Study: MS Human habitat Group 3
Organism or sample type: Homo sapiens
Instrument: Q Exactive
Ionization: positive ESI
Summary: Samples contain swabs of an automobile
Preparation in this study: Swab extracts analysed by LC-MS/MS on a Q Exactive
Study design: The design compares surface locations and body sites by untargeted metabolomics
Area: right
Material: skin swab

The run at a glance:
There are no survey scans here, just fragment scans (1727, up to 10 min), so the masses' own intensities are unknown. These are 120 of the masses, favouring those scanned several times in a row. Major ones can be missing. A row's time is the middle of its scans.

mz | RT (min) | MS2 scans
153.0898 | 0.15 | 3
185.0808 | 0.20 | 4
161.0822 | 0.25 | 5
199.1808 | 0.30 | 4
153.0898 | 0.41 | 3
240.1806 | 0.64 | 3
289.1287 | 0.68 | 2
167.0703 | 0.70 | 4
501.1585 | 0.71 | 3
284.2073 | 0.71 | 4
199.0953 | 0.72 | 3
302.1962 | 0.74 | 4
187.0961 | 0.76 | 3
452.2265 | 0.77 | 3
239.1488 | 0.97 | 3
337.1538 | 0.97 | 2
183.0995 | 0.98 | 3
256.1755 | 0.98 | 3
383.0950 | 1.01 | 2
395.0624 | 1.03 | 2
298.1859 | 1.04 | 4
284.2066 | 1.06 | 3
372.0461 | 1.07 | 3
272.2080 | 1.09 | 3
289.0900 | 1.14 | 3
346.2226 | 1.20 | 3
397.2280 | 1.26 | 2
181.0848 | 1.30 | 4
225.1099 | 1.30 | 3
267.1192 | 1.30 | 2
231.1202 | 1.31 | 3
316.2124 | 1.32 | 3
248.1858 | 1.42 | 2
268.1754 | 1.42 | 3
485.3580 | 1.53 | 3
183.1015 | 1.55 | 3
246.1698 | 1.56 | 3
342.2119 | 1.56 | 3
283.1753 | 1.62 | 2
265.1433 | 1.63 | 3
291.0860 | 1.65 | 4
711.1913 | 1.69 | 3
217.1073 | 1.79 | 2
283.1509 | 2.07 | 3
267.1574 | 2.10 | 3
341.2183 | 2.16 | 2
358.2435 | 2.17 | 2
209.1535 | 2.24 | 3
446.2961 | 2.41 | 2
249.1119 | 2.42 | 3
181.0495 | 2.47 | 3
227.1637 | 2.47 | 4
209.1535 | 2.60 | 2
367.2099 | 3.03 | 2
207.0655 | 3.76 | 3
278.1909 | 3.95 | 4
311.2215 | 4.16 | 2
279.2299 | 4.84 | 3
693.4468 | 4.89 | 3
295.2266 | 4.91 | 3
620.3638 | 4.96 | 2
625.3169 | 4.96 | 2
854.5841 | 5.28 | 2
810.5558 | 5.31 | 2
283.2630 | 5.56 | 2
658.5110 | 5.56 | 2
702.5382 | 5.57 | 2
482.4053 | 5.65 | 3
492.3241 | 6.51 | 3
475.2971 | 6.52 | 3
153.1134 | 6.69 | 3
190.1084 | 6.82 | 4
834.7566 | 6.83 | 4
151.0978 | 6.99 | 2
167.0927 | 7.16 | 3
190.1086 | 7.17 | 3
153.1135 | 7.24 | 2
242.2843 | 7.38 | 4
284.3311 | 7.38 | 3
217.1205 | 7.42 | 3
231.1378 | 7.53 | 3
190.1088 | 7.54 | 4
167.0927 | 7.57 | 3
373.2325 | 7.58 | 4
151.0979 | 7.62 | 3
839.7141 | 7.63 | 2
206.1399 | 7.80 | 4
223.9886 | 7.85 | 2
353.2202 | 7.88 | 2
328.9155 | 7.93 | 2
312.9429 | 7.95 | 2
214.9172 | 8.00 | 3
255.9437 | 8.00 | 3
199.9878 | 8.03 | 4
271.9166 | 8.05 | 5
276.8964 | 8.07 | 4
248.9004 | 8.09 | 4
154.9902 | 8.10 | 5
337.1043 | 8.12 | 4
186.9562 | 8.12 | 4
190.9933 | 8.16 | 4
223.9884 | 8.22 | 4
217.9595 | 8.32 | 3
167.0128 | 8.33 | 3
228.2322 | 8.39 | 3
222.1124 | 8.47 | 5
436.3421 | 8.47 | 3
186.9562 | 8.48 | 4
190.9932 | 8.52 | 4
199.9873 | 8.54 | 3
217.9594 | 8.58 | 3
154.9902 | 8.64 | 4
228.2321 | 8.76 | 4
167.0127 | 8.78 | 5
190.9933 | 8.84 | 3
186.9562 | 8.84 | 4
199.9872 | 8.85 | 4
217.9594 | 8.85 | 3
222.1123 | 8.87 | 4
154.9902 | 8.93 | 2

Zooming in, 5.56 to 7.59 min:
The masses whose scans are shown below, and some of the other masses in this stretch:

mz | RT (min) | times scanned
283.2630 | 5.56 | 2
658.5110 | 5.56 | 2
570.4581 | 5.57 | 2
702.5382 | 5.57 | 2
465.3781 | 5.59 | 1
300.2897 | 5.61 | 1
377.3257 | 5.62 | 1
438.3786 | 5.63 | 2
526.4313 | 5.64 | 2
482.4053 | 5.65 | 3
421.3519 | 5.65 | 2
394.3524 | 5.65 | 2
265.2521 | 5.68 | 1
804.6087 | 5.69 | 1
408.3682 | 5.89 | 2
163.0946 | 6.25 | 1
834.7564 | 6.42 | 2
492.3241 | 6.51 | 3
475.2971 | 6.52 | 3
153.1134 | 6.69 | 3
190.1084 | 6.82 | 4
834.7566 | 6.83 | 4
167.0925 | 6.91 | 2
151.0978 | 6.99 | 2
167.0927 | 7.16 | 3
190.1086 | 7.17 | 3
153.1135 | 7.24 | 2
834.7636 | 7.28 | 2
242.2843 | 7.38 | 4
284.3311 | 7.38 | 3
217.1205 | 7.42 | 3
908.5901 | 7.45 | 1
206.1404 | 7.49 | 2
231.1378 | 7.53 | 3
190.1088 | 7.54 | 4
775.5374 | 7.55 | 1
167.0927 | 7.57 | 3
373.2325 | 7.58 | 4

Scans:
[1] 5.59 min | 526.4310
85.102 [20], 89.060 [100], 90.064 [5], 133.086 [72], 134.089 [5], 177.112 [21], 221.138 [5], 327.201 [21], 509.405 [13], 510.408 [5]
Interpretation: Likely formula C27H56O8 ([M+NH4]+, ion C27H60NO8+). (p = 0.96). Class: Organooxygen compounds.
Assigned peaks: m/z 509.405 C27H57O8+ (loss of NH3); m/z 327.201 C14H31O8+; m/z 85.102 C6H13+
Possible structures for C27H56O8 [M+NH4]+ (probability): CCCCCCCCCCCCCOCCOCCOCCOCCOCCOCCOCCO, p=19%; CCCCCCCCCCCC(C)OCCOCCOCCOCCOCCOCCOCCO (in silico), p=10%; none of these, p=71%

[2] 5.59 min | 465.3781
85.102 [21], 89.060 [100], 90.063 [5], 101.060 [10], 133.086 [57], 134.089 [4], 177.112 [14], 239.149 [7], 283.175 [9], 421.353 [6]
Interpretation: Likely formula C25H52O7 ([M+H]+, ion C25H53O7+). (p = 0.99). Class: Organooxygen compounds.
Assigned peaks: m/z 421.353 C23H49O6+ (loss of C2H4O); m/z 283.175 C12H27O7+; m/z 239.149 C10H23O6+; m/z 101.060 C5H9O2+; m/z 85.102 C6H13+

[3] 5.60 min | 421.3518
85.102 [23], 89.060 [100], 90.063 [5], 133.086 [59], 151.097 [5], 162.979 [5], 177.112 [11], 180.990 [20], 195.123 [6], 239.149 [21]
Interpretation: Likely formula C23H48O6 ([M+H]+, ion C23H49O6+). (p = 0.92). Class: Organooxygen compounds.
Assigned peaks: m/z 239.149 C10H23O6+; m/z 195.123 C8H19O5+; m/z 151.097 C6H15O4+; m/z 85.102 C6H13+
Possible structures for C23H48O6 [M+H]+ (probability): 2-[2-[2-[2-(2-tridecoxyethoxy)ethoxy]ethoxy]ethoxy]ethanol, CCCCCCCCCCCCCOCCOCCOCCOCCOCCO, p=46%; CC(C)CC(C)CC(C)CC(C)COCCOCCOCCOCCOCCO, p=4%; CC(C)CC(C)CCCC(C)CCOCCOCCOCCOCCOCCO, p=3%; none of these, p=47%

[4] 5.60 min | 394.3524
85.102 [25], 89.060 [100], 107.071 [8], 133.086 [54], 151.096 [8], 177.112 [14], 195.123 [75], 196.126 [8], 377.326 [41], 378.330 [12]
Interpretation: Likely formula C21H44O5 ([M+NH4]+, ion C21H48NO5+). (p = 0.97). Class: Organooxygen compounds.
Assigned peaks: m/z 377.326 C21H45O5+ (loss of NH3); m/z 195.123 C8H19O5+; m/z 151.096 C6H15O4+; m/z 107.071 C4H11O3+; m/z 85.102 C6H13+

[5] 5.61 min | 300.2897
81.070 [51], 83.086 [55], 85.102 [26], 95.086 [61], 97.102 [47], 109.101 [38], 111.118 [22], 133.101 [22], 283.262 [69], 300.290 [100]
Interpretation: The ion is C18H38NO2+. (p = 1.00).
Assigned peaks: m/z 300.290 C18H38NO2+ (precursor); m/z 283.262 C18H35O2+ (loss of NH3); m/z 109.101 C8H13+; m/z 97.102 C7H13+; m/z 95.086 C7H11+; m/z 85.102 C6H13+; m/z 83.086 C6H11+; m/z 81.070 C6H9+

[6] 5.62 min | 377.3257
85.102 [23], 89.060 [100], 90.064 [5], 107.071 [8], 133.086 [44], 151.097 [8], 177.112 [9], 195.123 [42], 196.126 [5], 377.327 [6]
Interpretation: Comes out with scan 4, and together they fit one molecule, C21H44O5, as [M+NH4]+ there and [M+H]+ here. The ion is then C21H45O5+.
Assigned peaks: m/z 377.327 C21H45O5+ (precursor); m/z 195.123 C8H19O5+; m/z 151.097 C6H15O4+; m/z 107.071 C4H11O3+; m/z 85.102 C6H13+
Possible structures for C21H44O5 [M+H]+ (probability): 2-[2-[2-(2-tridecoxyethoxy)ethoxy]ethoxy]ethanol, CCCCCCCCCCCCCOCCOCCOCCOCCO, p=43%; 2-[2-[2-[2-(11-methyldodecoxy)ethoxy]ethoxy]ethoxy]ethanol, CC(C)CCCCCCCCCCOCCOCCOCCOCCO, p=5%; none of these, p=52%

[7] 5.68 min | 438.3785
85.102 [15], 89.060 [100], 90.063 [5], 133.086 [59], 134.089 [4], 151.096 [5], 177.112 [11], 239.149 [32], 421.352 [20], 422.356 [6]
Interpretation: Appears at about the same time as scan 3, and the two masses fit one molecule, C23H48O6, as [M+H]+ there and [M+NH4]+ here. That would make the ion C23H52NO6+.
Assigned peaks: m/z 421.352 C23H49O6+ (loss of NH3); m/z 239.149 C10H23O6+; m/z 151.096 C6H15O4+; m/z 85.102 C6H13+

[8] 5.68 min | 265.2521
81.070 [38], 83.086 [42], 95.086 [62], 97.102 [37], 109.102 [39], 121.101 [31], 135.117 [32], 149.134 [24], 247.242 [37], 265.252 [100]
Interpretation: The ion is C18H33O+. (p = 1.00).
Assigned peaks: m/z 265.252 C18H33O+ (precursor); m/z 247.242 C18H31+ (loss of H2O); m/z 135.117 C10H15+; m/z 121.101 C9H13+; m/z 109.102 C8H13+; m/z 97.102 C7H13+; m/z 95.086 C7H11+; m/z 83.086 C6H11+; m/z 81.070 C6H9+

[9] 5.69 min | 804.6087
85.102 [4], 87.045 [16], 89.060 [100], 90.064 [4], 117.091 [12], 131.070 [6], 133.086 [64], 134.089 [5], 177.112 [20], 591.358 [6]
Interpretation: Likely formula C40H82O14 ([M+NH4]+, ion C40H86NO14+). (p = 0.91). Class: Organooxygen compounds.
Assigned peaks: m/z 591.358 C26H55O14+; m/z 177.112 C8H17O4+; m/z 131.070 C6H11O3+; m/z 117.091 C6H13O2+; m/z 89.060 C4H9O2+; m/z 87.045 C4H7O2+; m/z 85.102 C6H13+
Possible structures for C40H82O14 [M+NH4]+ (probability): CCCCCCCCCCCCCCOCCOCCOCCOCCOCCOCCOCCOCCOCCOCCOCCOCCOCCO, p=49%; none of these, p=51%

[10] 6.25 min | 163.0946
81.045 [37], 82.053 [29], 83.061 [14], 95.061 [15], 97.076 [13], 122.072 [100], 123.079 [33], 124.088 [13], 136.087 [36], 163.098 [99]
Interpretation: Low-mass fragments fit 97.076 C5H9N2+, 95.061 C5H7N2+, 83.061 C4H7N2+, 81.045 C4H5N2+. No confident formula. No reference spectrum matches.

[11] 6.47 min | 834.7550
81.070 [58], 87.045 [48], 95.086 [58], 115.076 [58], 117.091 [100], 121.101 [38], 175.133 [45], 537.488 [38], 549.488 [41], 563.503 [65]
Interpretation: The ion is C52H100NO6+. (p = 0.99).
Assigned peaks: m/z 563.503 C36H67O4+; m/z 549.488 C35H65O4+; m/z 537.488 C34H65O4+; m/z 175.133 C9H19O3+; m/z 121.101 C9H13+; m/z 117.091 C6H13O2+; m/z 115.076 C6H11O2+; m/z 95.086 C7H11+; m/z 87.045 C4H7O2+; m/z 81.070 C6H9+

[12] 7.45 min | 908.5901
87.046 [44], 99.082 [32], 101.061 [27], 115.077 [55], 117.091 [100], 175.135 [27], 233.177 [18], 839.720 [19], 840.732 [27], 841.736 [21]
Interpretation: No confident formula. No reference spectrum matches.

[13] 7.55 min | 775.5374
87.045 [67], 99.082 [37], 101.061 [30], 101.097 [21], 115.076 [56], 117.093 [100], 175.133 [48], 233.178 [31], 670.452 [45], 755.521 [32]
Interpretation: Low-mass fragments fit 87.045 C4H7O2+. No confident formula. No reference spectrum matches.

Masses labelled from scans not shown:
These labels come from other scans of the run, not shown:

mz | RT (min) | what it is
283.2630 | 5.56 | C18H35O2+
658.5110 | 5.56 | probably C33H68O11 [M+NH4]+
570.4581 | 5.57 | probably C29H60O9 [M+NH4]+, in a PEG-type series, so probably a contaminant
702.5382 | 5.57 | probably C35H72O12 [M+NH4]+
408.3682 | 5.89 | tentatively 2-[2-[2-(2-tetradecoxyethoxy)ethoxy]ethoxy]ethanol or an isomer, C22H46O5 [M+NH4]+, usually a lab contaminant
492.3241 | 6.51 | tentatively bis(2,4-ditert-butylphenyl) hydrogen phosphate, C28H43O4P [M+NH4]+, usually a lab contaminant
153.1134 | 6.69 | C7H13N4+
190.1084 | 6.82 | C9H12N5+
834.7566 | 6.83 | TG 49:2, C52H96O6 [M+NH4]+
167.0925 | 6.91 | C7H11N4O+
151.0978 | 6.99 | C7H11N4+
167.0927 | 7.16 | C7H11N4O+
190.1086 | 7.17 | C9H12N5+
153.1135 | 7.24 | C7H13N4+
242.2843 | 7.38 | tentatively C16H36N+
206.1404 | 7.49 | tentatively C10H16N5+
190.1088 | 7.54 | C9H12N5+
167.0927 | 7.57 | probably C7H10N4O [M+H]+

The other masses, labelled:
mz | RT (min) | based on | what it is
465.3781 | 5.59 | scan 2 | probably C25H52O7 [M+H]+
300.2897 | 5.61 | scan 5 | C18H38NO2+
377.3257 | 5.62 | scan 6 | probably C21H44O5 [M+H]+
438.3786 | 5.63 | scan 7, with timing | probably [M+NH4]+ of the molecule that gives 421.3519 (C23H48O6)
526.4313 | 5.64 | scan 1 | probably C27H56O8 [M+NH4]+, in a PEG-type series, so probably a contaminant
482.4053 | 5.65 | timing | probably [M+NH4]+ of the molecule that gives 465.3781 (C25H52O7)
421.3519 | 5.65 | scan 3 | probably C23H48O6 [M+H]+
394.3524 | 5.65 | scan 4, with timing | probably [M+NH4]+ of the molecule that gives 377.3257 (C21H44O5)
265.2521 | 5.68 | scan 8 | C18H33O+
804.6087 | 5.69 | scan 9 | probably C40H82O14 [M+NH4]+
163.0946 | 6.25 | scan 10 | unknown
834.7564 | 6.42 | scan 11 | C52H100NO6+
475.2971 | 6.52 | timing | probably [M+H]+ of the molecule that gives 492.3241 (C28H43O4P), usually a lab contaminant
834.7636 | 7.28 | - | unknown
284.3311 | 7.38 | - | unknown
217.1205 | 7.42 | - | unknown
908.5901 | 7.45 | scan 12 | unknown
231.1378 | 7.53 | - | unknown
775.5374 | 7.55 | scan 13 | unknown
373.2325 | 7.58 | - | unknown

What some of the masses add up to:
- At 5.59 min, 2 masses probably come from one molecule, C25H52O7: 465.3781 [M+H]+ and 482.4053 [M+NH4]+.
- At 5.62 min, 2 masses probably come from one molecule, C21H44O5: 377.3257 [M+H]+ and 394.3524 [M+NH4]+.
- At 5.65 min, 2 masses probably come from one molecule, C23H48O6: 421.3519 [M+H]+ and 438.3786 [M+NH4]+.
- At 6.51 min, 2 masses probably come from one molecule, tentatively bis(2,4-ditert-butylphenyl) hydrogen phosphate (C28H43O4P), usually a lab contaminant: 492.3241 [M+NH4]+ and 475.2971 [M+H]+.